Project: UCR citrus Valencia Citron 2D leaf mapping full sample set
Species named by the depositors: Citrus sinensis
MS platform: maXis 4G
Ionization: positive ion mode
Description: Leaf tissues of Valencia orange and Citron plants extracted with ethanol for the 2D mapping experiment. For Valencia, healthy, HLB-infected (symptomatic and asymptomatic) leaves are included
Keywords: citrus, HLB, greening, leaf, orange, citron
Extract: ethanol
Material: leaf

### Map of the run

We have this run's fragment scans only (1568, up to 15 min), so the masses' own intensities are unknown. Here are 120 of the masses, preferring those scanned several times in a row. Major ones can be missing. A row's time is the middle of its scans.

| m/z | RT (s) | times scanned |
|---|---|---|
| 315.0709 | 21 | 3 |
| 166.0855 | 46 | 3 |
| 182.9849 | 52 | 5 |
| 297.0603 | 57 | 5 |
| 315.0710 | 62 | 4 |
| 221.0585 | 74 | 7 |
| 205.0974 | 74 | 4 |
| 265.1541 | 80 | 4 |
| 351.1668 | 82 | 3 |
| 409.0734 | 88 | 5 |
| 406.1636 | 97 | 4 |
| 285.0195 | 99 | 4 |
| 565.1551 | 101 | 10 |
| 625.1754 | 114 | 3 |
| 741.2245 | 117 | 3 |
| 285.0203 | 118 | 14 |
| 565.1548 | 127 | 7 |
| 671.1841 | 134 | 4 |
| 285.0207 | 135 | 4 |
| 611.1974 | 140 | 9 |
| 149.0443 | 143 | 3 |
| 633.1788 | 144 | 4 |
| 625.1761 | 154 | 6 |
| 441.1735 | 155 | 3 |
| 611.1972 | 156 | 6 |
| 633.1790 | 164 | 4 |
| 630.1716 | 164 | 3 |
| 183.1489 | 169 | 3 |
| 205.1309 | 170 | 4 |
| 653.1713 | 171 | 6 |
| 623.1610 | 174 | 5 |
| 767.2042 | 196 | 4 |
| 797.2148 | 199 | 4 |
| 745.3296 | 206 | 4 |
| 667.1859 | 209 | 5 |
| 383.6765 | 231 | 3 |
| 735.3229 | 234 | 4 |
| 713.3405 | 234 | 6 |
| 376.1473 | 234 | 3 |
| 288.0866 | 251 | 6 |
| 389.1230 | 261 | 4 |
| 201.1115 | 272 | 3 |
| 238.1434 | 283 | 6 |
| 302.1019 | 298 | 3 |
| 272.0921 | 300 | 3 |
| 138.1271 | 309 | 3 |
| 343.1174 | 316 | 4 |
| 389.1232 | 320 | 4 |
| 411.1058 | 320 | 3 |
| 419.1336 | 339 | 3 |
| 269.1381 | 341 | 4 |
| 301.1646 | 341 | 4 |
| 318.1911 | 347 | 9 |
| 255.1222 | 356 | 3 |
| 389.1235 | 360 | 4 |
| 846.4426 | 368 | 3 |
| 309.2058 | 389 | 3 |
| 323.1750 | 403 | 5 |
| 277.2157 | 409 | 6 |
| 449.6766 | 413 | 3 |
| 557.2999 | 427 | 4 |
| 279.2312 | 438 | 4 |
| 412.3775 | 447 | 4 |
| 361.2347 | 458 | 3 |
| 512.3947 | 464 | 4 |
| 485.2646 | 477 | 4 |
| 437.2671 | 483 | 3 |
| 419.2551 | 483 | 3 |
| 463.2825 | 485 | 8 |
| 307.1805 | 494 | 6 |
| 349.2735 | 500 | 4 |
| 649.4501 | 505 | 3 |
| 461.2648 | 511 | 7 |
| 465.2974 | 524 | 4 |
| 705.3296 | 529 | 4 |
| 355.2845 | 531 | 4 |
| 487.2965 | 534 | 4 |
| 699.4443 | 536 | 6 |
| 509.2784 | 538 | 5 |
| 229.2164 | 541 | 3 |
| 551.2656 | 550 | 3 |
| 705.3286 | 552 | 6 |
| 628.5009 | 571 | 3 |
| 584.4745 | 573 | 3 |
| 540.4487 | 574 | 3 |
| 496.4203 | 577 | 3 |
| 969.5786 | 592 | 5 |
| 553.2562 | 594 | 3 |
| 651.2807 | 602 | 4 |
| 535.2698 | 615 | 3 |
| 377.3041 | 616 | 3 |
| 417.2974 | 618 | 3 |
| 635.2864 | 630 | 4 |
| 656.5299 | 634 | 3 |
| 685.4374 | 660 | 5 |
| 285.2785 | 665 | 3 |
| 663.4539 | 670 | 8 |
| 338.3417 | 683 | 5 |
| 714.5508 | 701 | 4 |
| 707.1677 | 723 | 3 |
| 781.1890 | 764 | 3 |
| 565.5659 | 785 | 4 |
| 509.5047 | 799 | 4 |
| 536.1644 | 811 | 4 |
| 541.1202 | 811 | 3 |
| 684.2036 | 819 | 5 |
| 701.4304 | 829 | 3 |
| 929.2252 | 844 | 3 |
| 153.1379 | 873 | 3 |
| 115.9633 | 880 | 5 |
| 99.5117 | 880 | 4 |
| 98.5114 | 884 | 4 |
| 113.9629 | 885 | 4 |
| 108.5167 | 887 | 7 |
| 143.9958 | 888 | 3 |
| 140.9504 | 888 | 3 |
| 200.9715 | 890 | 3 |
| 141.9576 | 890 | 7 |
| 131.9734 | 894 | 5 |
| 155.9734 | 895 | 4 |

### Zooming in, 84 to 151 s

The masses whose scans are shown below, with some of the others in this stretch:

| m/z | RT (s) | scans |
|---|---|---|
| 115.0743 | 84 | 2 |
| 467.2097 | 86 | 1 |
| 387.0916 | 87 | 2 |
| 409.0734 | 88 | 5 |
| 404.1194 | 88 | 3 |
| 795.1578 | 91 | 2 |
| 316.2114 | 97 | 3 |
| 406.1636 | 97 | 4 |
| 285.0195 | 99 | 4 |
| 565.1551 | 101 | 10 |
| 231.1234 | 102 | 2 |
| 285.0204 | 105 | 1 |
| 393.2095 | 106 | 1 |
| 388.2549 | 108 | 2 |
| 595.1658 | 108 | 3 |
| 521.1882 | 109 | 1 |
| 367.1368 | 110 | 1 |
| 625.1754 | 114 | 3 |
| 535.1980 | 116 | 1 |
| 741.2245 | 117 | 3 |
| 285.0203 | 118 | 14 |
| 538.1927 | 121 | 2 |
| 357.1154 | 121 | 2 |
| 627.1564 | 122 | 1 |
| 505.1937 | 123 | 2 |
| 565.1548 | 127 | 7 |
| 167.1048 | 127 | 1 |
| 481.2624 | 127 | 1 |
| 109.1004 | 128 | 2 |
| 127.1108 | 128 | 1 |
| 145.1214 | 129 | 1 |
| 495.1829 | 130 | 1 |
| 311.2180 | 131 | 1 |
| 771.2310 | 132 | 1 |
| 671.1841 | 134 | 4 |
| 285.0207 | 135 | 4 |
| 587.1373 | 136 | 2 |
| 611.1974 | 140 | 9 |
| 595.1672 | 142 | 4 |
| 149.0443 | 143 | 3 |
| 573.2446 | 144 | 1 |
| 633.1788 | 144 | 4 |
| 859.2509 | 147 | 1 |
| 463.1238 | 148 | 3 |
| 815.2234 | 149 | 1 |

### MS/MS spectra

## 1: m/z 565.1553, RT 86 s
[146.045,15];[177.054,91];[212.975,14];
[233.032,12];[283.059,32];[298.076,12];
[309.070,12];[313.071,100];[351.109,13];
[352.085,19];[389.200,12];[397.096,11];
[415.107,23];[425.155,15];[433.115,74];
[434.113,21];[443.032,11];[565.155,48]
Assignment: Likely formula C26H28O14 ([M+H]+, ion C26H29O14+).
Annotated peaks: 177.054 C10H9O3+; 283.059 C16H11O5+; 313.071 C17H13O6+; 351.109 C17H19O8+; 397.096 C14H21O13+; 415.107 C14H23O14+; 425.155 C24H25O7+; 433.115 C21H21O10+; 565.155 C26H29O14+ precursor
Possible structures for C26H28O14 [M+H]+ (probability): O=c1cc(-c2ccc(O)cc2)oc2c(C3OC(CO)C(O)C(O)C3OC3OC(CO)C(O)C3O)c(O)cc(O)c12: 0.05; O=c1cc(-c2ccc(O)cc2)oc2c(C3OC(CO)C(O)C(O)C3OC3OCC(O)C(O)C3O)c(O)cc(O)c12: 0.04; 8-C-Glucopyranosylgenistein 6''-O-apioside, O=c1c(-c2ccc(O)cc2)coc2c(C3OC(COC4OCC(O)(CO)C4O)C(O)C(O)C3O)c(O)cc(O)c12: 0.03; something else: 0.88

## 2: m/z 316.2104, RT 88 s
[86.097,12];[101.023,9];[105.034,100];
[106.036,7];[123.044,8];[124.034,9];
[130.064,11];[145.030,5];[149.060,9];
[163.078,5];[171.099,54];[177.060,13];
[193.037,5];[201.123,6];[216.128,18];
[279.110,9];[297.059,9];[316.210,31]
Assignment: Best ion formula, uncertain: C16H30NO5+. A better scan would help confirm this.
Annotated peaks: 86.097 C5H12N+; 101.023 C4H5O3+; 105.034 C7H5O+; 123.044 C7H7O2+; 130.064 C9H8N+; 149.060 C9H9O2+; 316.210 C16H30NO5+ precursor
Possible structures for C16H29NO5 [M+H]+ (probability): COC(=O)CCC(=O)OCCN1C(C)(C)CC(O)CC1(C)C: 0.27; C=C(CC(=O)OC)OOCCN1C(C)(C)CC(O)CC1(C)C: 0.12; something else: 0.61

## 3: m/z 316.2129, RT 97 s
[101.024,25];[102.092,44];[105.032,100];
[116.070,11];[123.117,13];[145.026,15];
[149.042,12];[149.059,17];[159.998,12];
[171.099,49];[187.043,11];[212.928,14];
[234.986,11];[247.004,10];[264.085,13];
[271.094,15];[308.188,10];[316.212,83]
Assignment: Best ion formula, uncertain: C16H30NO5+. A better scan would help confirm this.
Annotated peaks: 101.024 C4H5O3+; 102.092 C5H12NO+; 105.032 C7H5O+; 116.070 C5H10NO2+; 123.117 C9H15+; 149.059 C9H9O2+; 316.212 C16H30NO5+ precursor
Possible structures for C16H29NO5 [M+H]+ (probability): COC(=O)CCC(=O)OCCN1C(C)(C)CC(O)CC1(C)C: 0.27; C=C(CC(=O)OC)OOCCN1C(C)(C)CC(O)CC1(C)C: 0.12; something else: 0.61

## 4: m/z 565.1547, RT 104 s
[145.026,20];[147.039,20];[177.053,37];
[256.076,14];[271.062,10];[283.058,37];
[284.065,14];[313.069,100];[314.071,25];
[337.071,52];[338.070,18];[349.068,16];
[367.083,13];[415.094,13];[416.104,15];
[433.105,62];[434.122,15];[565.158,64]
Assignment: Composition C26H29O14+; not identified further.
Annotated peaks: 177.053 C10H9O3+; 283.058 C16H11O5+; 313.069 C17H13O6+; 337.071 C19H13O6+; 565.158 C26H29O14+ precursor

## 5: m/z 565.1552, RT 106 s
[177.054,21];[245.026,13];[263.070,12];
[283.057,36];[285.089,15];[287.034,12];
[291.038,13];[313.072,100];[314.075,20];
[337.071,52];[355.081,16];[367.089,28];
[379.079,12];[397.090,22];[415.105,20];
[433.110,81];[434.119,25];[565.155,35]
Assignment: Likely formula C26H28O14 ([M+H]+, ion C26H29O14+).
Annotated peaks: 177.054 C10H9O3+; 263.070 C17H11O3+; 283.057 C16H11O5+; 285.089 C20H13O2+; 313.072 C17H13O6+; 337.071 C19H13O6+; 355.081 C19H15O7+; 367.089 C13H19O12+; 397.090 C21H17O8+; 433.110 C21H21O10+; 565.155 C26H29O14+ precursor

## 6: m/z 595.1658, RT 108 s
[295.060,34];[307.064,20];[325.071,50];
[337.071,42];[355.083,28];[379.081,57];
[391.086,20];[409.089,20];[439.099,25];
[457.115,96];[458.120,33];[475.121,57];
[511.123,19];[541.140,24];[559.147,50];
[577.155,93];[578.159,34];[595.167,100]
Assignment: [M+H]+, C27H30O15, O=c1cc(-c2ccc(O)cc2)oc2c(C3OC(CO)C(O)C(O)C3O)c(O)c(C3OC(CO)C(O)C(O)C3O)c(O)c12, Vicenin 2 [level 2].
Annotated peaks: 295.060 C17H11O5+; 307.064 C11H15O10+; 325.071 C18H13O6+; 337.071 C19H13O6+; 355.083 C19H15O7+; 391.086 C15H19O12+; 475.121 C23H23O11+; 511.123 C26H23O11+; 559.147 C27H27O13+ (loss of 2 H2O); 577.155 C27H29O14+ (loss of H2O); 595.167 C27H31O15+ precursor

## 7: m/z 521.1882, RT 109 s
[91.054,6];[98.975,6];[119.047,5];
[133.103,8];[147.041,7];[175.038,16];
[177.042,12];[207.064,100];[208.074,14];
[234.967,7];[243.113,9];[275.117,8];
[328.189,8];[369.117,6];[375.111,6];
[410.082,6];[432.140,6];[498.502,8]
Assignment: Best ion formula, uncertain: C22H33O14+.
Annotated peaks: 91.054 C7H7+; 175.038 C10H7O3+; 207.064 C11H11O4+; 369.117 C17H21O9+; 375.111 C12H23O13+

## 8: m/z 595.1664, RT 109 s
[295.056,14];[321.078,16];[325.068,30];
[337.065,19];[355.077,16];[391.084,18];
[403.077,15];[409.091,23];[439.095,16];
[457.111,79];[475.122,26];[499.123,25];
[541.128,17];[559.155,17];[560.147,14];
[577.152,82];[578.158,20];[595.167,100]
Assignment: Tentative: Vicenin 2 (C27H30O15, [M+H]+), O=c1cc(-c2ccc(O)cc2)oc2c(C3OC(CO)C(O)C(O)C3O)c(O)c(C3OC(CO)C(O)C(O)C3O)c(O)c12, or a close isomer. Could also be 5,7-dihydroxy-3-(4-hydroxyphenyl)-6,8-bis[3,4,5-trihydroxy-6-(hydroxymethyl)oxan-2-yl]chromen-4-one (O=c1c(-c2ccc(O)cc2)coc2c(C3OC(CO)C(O)C(O)C3O)c(O)c(C3OC(CO)C(O)C(O)C3O)c(O)c12).
Annotated peaks: 321.078 C19H13O5+; 325.068 C18H13O6+; 391.084 C15H19O12+; 457.111 C23H21O10+; 475.122 C23H23O11+; 499.123 C25H23O11+; 577.152 C27H29O14+ (loss of H2O); 595.167 C27H31O15+ precursor

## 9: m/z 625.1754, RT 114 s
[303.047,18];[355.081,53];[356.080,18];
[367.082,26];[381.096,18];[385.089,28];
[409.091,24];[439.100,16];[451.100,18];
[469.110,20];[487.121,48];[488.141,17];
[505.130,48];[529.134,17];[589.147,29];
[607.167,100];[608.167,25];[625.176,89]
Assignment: Composition C28H33O16+; not identified further.
Annotated peaks: 303.047 C15H11O7+; 355.081 C19H15O7+; 367.082 C20H15O7+; 381.096 C21H17O7+; 385.089 C20H17O8+; 487.121 C24H23O11+; 505.130 C24H25O12+; 529.134 C26H25O12+; 607.167 C28H31O15+ (loss of H2O); 625.176 C28H33O16+ precursor

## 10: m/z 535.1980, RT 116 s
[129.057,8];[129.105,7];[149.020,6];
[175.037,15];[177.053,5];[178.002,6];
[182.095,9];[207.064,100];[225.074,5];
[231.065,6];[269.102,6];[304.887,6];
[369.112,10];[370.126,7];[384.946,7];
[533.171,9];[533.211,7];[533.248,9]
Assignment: Best ion formula, uncertain: C23H35O14+. A better scan would help confirm this.
Annotated peaks: 175.037 C10H7O3+; 207.064 C11H11O4+; 225.074 C11H13O5+; 231.065 C13H11O4+; 269.102 C13H17O6+

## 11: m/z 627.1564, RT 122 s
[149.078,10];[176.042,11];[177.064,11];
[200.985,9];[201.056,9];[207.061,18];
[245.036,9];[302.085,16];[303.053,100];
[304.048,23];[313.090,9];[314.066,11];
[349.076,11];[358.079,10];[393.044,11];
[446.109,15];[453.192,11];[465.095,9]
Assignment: Composition C27H31O17+; not identified further. Likely class: Flavonoids.
Annotated peaks: 303.053 C8H15O12+; 313.090 C14H17O8+; 349.076 C13H17O11+; 393.044 C17H13O11+

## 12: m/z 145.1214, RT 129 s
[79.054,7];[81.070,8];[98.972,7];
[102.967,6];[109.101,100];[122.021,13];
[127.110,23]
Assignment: Likely formula C8H16O2 ([M+H]+, ion C8H17O2+).
Annotated peaks: 79.054 C6H7+; 81.070 C6H9+; 109.101 C8H13+ (loss of 2 H2O); 127.110 C8H15O+ (loss of H2O)

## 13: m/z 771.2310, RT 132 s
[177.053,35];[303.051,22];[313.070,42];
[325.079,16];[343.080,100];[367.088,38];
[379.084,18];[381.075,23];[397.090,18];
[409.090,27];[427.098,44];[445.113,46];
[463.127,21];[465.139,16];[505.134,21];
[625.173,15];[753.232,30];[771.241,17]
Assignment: Likely formula C34H42O20 ([M+H]+, ion C34H43O20+).
Annotated peaks: 177.053 C10H9O3+; 303.051 C15H11O7+; 313.070 C17H13O6+; 343.080 C18H15O7+; 367.088 C13H19O12+; 379.084 C14H19O12+; 381.075 C24H13O5+; 397.090 C21H17O8+; 409.090 C22H17O8+; 427.098 C22H19O9+; 445.113 C22H21O10+; 463.127 C15H27O16+; 465.139 C22H25O11+; 505.134 C24H25O12+; 625.173 C28H33O16+; 771.241 C34H43O20+ precursor

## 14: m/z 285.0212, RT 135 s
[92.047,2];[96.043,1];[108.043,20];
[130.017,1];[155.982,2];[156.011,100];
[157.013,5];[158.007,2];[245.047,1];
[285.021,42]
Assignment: [M+H]+ of C10H9ClN4O2S: Sulfachloropyridazine, Nc1ccc(S(=O)(=O)Nc2ccc(Cl)nn2)cc1.
Annotated peaks: 156.011 C6H6NO2S+; 285.021 C10H10ClN4O2S+ precursor
Possible structures for C10H9ClN4O2S [M+H]+ (probability): Sulfachloropyridazine, Nc1ccc(S(=O)(=O)Nc2ccc(Cl)nn2)cc1: 0.91; Sulfaclozine, Nc1ccc(S(=O)(=O)Nc2cncc(Cl)n2)cc1: 0.04; something else: 0.05

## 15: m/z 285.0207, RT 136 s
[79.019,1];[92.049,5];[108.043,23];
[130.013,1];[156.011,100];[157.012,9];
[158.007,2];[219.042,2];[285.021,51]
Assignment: [M+H]+ of C10H9ClN4O2S: Sulfachloropyridazine, Nc1ccc(S(=O)(=O)Nc2ccc(Cl)nn2)cc1.
Annotated peaks: 92.049 C6H6N+; 108.043 C6H6NO+; 156.011 C6H6NO2S+; 285.021 C10H10ClN4O2S+ precursor
Possible structures for C10H9ClN4O2S [M+H]+ (probability): Sulfachloropyridazine, Nc1ccc(S(=O)(=O)Nc2ccc(Cl)nn2)cc1: 0.91; Sulfaclozine, Nc1ccc(S(=O)(=O)Nc2cncc(Cl)n2)cc1: 0.04; something else: 0.05

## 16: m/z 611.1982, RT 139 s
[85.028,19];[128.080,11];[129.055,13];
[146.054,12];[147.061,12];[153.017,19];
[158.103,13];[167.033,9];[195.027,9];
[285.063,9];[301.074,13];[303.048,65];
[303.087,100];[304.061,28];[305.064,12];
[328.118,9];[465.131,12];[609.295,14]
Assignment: Composition C28H35O15+; not identified further.
Annotated peaks: 85.028 C4H5O2+; 129.055 C6H9O3+; 153.017 C7H5O4+; 167.033 C8H7O4+; 195.027 C9H7O5+; 301.074 C9H17O11+; 303.048 C15H11O7+; 303.087 C16H15O6+
Possible structures for C28H34O15 [M+H]+ (probability): Hesperidin, COc1ccc(C2CC(=O)c3c(O)cc(OC4OC(COC5OC(C)C(O)C(O)C5O)C(O)C(O)C4O)cc3O2)cc1O: 0.22; Neohesperidin, COc1ccc(C2CC(=O)c3c(O)cc(OC4OC(CO)C(O)C(O)C4OC4OC(C)C(O)C(O)C4O)cc3O2)cc1O: 0.04; COc1cc(O)cc(C2CC(=O)c3c(O)cc(OC4OC(CO)C(O)C(O)C4OC4OC(C)C(O)C(O)C4O)cc3O2)c1: 0.03; something else: 0.71

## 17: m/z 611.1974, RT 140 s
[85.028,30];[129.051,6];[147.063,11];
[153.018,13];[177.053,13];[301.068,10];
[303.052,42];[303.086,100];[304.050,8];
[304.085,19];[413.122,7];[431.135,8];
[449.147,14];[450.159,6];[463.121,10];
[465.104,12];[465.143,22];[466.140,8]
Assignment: [M+H]+ of C28H34O15: Hesperidin, COc1ccc(C2CC(=O)c3c(O)cc(OC4OC(COC5OC(C)C(O)C(O)C5O)C(O)C(O)C4O)cc3O2)cc1O, or an isomer much like it. Likely class: Flavonoids.
Annotated peaks: 85.028 C4H5O2+; 147.063 C6H11O4+; 153.018 C7H5O4+; 177.053 C10H9O3+; 301.068 C16H13O6+; 303.086 C16H15O6+; 413.122 C22H21O8+; 431.135 C22H23O9+; 463.121 C22H23O11+; 465.104 C21H21O12+
Possible structures for C28H34O15 [M+H]+ (probability): Hesperidin, COc1ccc(C2CC(=O)c3c(O)cc(OC4OC(COC5OC(C)C(O)C(O)C5O)C(O)C(O)C4O)cc3O2)cc1O: 0.28; Neohesperidin, COc1ccc(C2CC(=O)c3c(O)cc(OC4OC(CO)C(O)C(O)C4OC4OC(C)C(O)C(O)C4O)cc3O2)cc1O: 0.05; Clematin, COc1cc(C2CC(=O)c3c(O)cc(OC4OC(COC5OC(C)C(O)C(O)C5O)C(O)C(O)C4O)cc3O2)ccc1O: 0.05; something else: 0.62

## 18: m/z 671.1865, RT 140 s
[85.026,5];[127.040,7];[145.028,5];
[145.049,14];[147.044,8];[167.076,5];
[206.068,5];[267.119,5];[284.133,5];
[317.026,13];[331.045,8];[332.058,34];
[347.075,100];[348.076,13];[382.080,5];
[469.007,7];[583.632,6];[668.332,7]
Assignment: Likely formula C29H34O18 ([M+H]+, ion C29H35O18+).
Annotated peaks: 127.040 C6H7O3+; 145.028 C9H5O2+; 145.049 C6H9O4+; 147.044 C9H7O2+; 317.026 C15H9O8+; 331.045 C16H11O8+; 347.075 C17H15O8+; 469.007 C14H13O18+
Possible structures for C29H34O18 [M+H]+ (probability): COc1cc(-c2oc3cc(O)c(OC)c(O)c3c(=O)c2OC2OC(COC3OC(CO)C(O)C(O)C3O)C(O)C(O)C2O)ccc1O: 0.08; COc1cc(-c2oc3cc(O)c(OC)c(O)c3c(=O)c2OC2OC(CO)C(O)C(O)C2OC2OC(CO)C(O)C(O)C2O)ccc1O: 0.04; something else: 0.88

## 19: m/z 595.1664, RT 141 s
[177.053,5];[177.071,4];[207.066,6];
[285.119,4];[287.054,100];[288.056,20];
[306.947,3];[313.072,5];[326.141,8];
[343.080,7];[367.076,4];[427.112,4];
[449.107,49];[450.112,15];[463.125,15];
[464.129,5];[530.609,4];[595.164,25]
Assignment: Composition C27H31O15+; not identified further.
Annotated peaks: 177.053 C10H9O3+; 207.066 C11H11O4+; 285.119 C10H21O9+; 287.054 C15H11O6+; 313.072 C17H13O6+; 343.080 C18H15O7+; 449.107 C21H21O11+; 463.125 C22H23O11+; 595.164 C27H31O15+ precursor

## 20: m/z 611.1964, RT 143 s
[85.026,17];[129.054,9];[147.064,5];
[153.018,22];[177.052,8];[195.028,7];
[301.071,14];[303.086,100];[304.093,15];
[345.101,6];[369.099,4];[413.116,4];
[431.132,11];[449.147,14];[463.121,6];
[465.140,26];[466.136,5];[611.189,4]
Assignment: [M+H]+ of C28H34O15: Neohesperidin, COc1ccc(C2CC(=O)c3c(O)cc(OC4OC(CO)C(O)C(O)C4OC4OC(C)C(O)C(O)C4O)cc3O2)cc1O, or an isomer much like it. Likely class: Flavonoids.
Annotated peaks: 129.054 C6H9O3+; 147.064 C6H11O4+; 153.018 C7H5O4+; 195.028 C9H7O5+; 301.071 C16H13O6+; 303.086 C16H15O6+; 345.101 C11H21O12+; 431.132 C22H23O9+; 463.121 C22H23O11+; 465.140 C22H25O11+; 611.189 C28H35O15+ precursor

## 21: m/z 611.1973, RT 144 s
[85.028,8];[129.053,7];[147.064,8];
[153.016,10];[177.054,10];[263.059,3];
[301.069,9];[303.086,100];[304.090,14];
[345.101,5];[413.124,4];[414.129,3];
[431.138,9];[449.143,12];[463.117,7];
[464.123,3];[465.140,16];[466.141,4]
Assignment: Tentative: Hesperidin (C28H34O15, [M+H]+), C1(O)C(O)C(COC2OC(C)C(O)C(O)C2O)OC(Oc2cc(O)c3c(c2)OC(c2ccc(OC)c(O)c2)CC3=O)C1O, or a close isomer. The spectrum does not separate it from Neohesperidin (COc1ccc(C2CC(=O)c3c(O)cc(OC4OC(CO)C(O)C(O)C4OC4OC(C)C(O)C(O)C4O)cc3O2)cc1O).
Annotated peaks: 85.028 C4H5O2+; 129.053 C6H9O3+; 147.064 C6H11O4+; 177.054 C10H9O3+; 263.059 C6H15O11+; 303.086 C16H15O6+; 345.101 C11H21O12+; 431.138 C15H27O14+; 449.143 C22H25O10+; 465.140 C22H25O11+

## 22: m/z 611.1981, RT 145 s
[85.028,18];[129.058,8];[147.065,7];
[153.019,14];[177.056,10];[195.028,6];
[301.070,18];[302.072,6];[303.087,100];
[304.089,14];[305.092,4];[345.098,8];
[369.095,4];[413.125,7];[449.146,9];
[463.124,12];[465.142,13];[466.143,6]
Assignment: C28H34O15, [M+H]+: Hesperidin or an isomer (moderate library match). c12cc(OC3OC(COC4OC(C)C(O)C(O)C4O)C(O)C(O)C3O)cc(O)c1C(=O)CC(c1ccc(OC)c(O)c1)O2 Alternative with the same formula: 7-[(2-O-alpha-L-Rhamnopyranosyl-beta-D-glucopyranosyl)oxy]-4',5-dihydroxy-3'-methoxyflavanone (COc1cc(C2CC(=O)c3c(O)cc(OC4OC(CO)C(O)C(O)C4OC4OC(C)C(O)C(O)C4O)cc3O2)ccc1O).
Annotated peaks: 85.028 C4H5O2+; 195.028 C9H7O5+; 301.070 C16H13O6+; 303.087 C16H15O6+; 345.098 C18H17O7+; 369.095 C20H17O7+; 465.142 C22H25O11+

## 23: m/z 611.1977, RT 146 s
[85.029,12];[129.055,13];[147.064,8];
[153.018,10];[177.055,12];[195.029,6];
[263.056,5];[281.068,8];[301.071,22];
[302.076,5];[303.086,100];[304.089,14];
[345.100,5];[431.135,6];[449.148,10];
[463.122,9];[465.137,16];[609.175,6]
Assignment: Level 3: C28H34O15 | [M+H]+ | Hesperidin or isomer | COc1ccc(C2CC(=O)c3c(O)cc(OC4OC(COC5OC(C)C(O)C(O)C5O)C(O)C(O)C4O)cc3O2)cc1O The isomer Neohesperidin (COc1ccc(C2CC(=O)c3c(O)cc(OC4OC(CO)C(O)C(O)C4OC4OC(C)C(O)C(O)C4O)cc3O2)cc1O) fits about as well.
Annotated peaks: 85.029 C4H5O2+; 129.055 C6H9O3+; 147.064 C6H11O4+; 153.018 C7H5O4+; 177.055 C10H9O3+; 195.029 C9H7O5+; 263.056 C13H11O6+; 303.086 C16H15O6+; 345.100 C11H21O12+; 431.135 C22H23O9+; 465.137 C22H25O11+

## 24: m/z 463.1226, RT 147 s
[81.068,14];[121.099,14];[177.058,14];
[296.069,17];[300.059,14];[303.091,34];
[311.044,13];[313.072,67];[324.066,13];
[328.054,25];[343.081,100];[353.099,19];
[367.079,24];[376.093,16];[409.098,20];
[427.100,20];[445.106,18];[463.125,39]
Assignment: Composition C22H23O11+; not identified further.
Annotated peaks: 313.072 C17H13O6+; 343.081 C18H15O7+; 353.099 C20H17O6+; 367.079 C20H15O7+; 427.100 C22H19O9+ (loss of 2 H2O); 463.125 C22H23O11+ precursor

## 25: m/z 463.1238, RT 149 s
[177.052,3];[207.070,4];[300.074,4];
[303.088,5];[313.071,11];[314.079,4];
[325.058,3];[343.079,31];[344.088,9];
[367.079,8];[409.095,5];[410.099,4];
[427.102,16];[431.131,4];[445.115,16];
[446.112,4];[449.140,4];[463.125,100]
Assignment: Composition C22H23O11+; not identified further.
Annotated peaks: 313.071 C17H13O6+; 343.079 C18H15O7+; 367.079 C20H15O7+; 427.102 C22H19O9+ (loss of 2 H2O); 445.115 C22H21O10+ (loss of H2O); 463.125 C22H23O11+ precursor

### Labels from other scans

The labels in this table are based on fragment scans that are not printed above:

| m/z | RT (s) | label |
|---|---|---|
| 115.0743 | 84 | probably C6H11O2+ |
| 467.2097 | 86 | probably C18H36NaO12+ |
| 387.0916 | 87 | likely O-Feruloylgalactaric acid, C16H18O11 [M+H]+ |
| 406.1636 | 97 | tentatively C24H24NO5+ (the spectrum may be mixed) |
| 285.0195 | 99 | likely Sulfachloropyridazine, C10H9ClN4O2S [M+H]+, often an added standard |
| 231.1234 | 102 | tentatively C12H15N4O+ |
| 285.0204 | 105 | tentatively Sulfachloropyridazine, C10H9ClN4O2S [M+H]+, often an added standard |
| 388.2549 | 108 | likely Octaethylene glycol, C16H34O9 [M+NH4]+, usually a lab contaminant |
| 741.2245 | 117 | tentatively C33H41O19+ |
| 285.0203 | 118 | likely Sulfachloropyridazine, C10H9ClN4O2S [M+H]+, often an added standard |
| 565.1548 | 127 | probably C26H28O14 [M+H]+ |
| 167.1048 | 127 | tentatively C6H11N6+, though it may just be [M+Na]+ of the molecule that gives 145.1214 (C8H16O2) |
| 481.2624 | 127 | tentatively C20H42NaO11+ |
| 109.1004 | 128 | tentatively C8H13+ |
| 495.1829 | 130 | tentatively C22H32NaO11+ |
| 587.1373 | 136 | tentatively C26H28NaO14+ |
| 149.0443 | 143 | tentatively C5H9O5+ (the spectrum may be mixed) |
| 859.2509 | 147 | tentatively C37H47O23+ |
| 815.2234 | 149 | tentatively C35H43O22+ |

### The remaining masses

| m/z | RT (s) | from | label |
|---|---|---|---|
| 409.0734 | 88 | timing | probably [M+Na]+ of the molecule that gives 387.0916 (likely O-Feruloylgalactaric acid) |
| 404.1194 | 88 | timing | probably [M+NH4]+ of the molecule that gives 387.0916 (likely O-Feruloylgalactaric acid) |
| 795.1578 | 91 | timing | probably [2M+Na]+ of the molecule that gives 387.0916 (likely O-Feruloylgalactaric acid) |
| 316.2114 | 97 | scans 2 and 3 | tentatively C16H30NO5+ |
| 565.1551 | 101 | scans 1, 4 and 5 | probably C26H28O14 [M+H]+ |
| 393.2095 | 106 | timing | probably [M+Na]+ of the molecule that gives 388.2549 (likely Octaethylene glycol), usually a lab contaminant |
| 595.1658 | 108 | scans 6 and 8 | putatively Vicenin 2, C27H30O15 [M+H]+ |
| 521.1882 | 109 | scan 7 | tentatively C22H33O14+ |
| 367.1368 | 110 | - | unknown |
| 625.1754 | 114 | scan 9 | C28H33O16+ |
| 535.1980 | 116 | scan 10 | tentatively C23H35O14+ |
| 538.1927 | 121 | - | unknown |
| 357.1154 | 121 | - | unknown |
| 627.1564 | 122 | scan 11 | C27H31O17+ |
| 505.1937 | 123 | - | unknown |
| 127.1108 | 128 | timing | probably [M+H-H2O]+ of the molecule that gives 145.1214 (C8H16O2) |
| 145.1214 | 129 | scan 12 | probably C8H16O2 [M+H]+ |
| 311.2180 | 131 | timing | probably [2M+Na]+ of the molecule that gives 145.1214 (C8H16O2) |
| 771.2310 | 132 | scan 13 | probably C34H42O20 [M+H]+ |
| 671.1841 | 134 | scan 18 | probably C29H34O18 [M+H]+ |
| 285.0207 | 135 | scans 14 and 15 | Sulfachloropyridazine, C10H9ClN4O2S [M+H]+, often an added standard |
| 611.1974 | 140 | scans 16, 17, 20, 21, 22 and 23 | Hesperidin or an isomer, C28H34O15 [M+H]+ |
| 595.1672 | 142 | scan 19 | C27H31O15+ |
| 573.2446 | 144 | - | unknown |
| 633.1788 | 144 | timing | probably [M+Na]+ of the molecule that gives 611.1974 (Hesperidin or an isomer) |
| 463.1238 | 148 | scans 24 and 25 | C22H23O11+ |

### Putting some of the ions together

- At 87 s, 4 masses probably come from one molecule, likely O-Feruloylgalactaric acid (C16H18O11): 387.0916 [M+H]+, 409.0734 [M+Na]+, 404.1194 [M+NH4]+ and 795.1578 [2M+Na]+.
- At 108 s, 2 masses probably come from one molecule, likely Octaethylene glycol (C16H34O9), usually a lab contaminant: 388.2549 [M+NH4]+ and 393.2095 [M+Na]+.
- At 129 s, 3 masses probably come from one molecule, C8H16O2: 145.1214 [M+H]+, 127.1108 [M+H-H2O]+ and 311.2180 [2M+Na]+.
- At 140 s, 2 masses probably come from one molecule, Hesperidin or an isomer (C28H34O15): 611.1974 [M+H]+ and 633.1788 [M+Na]+.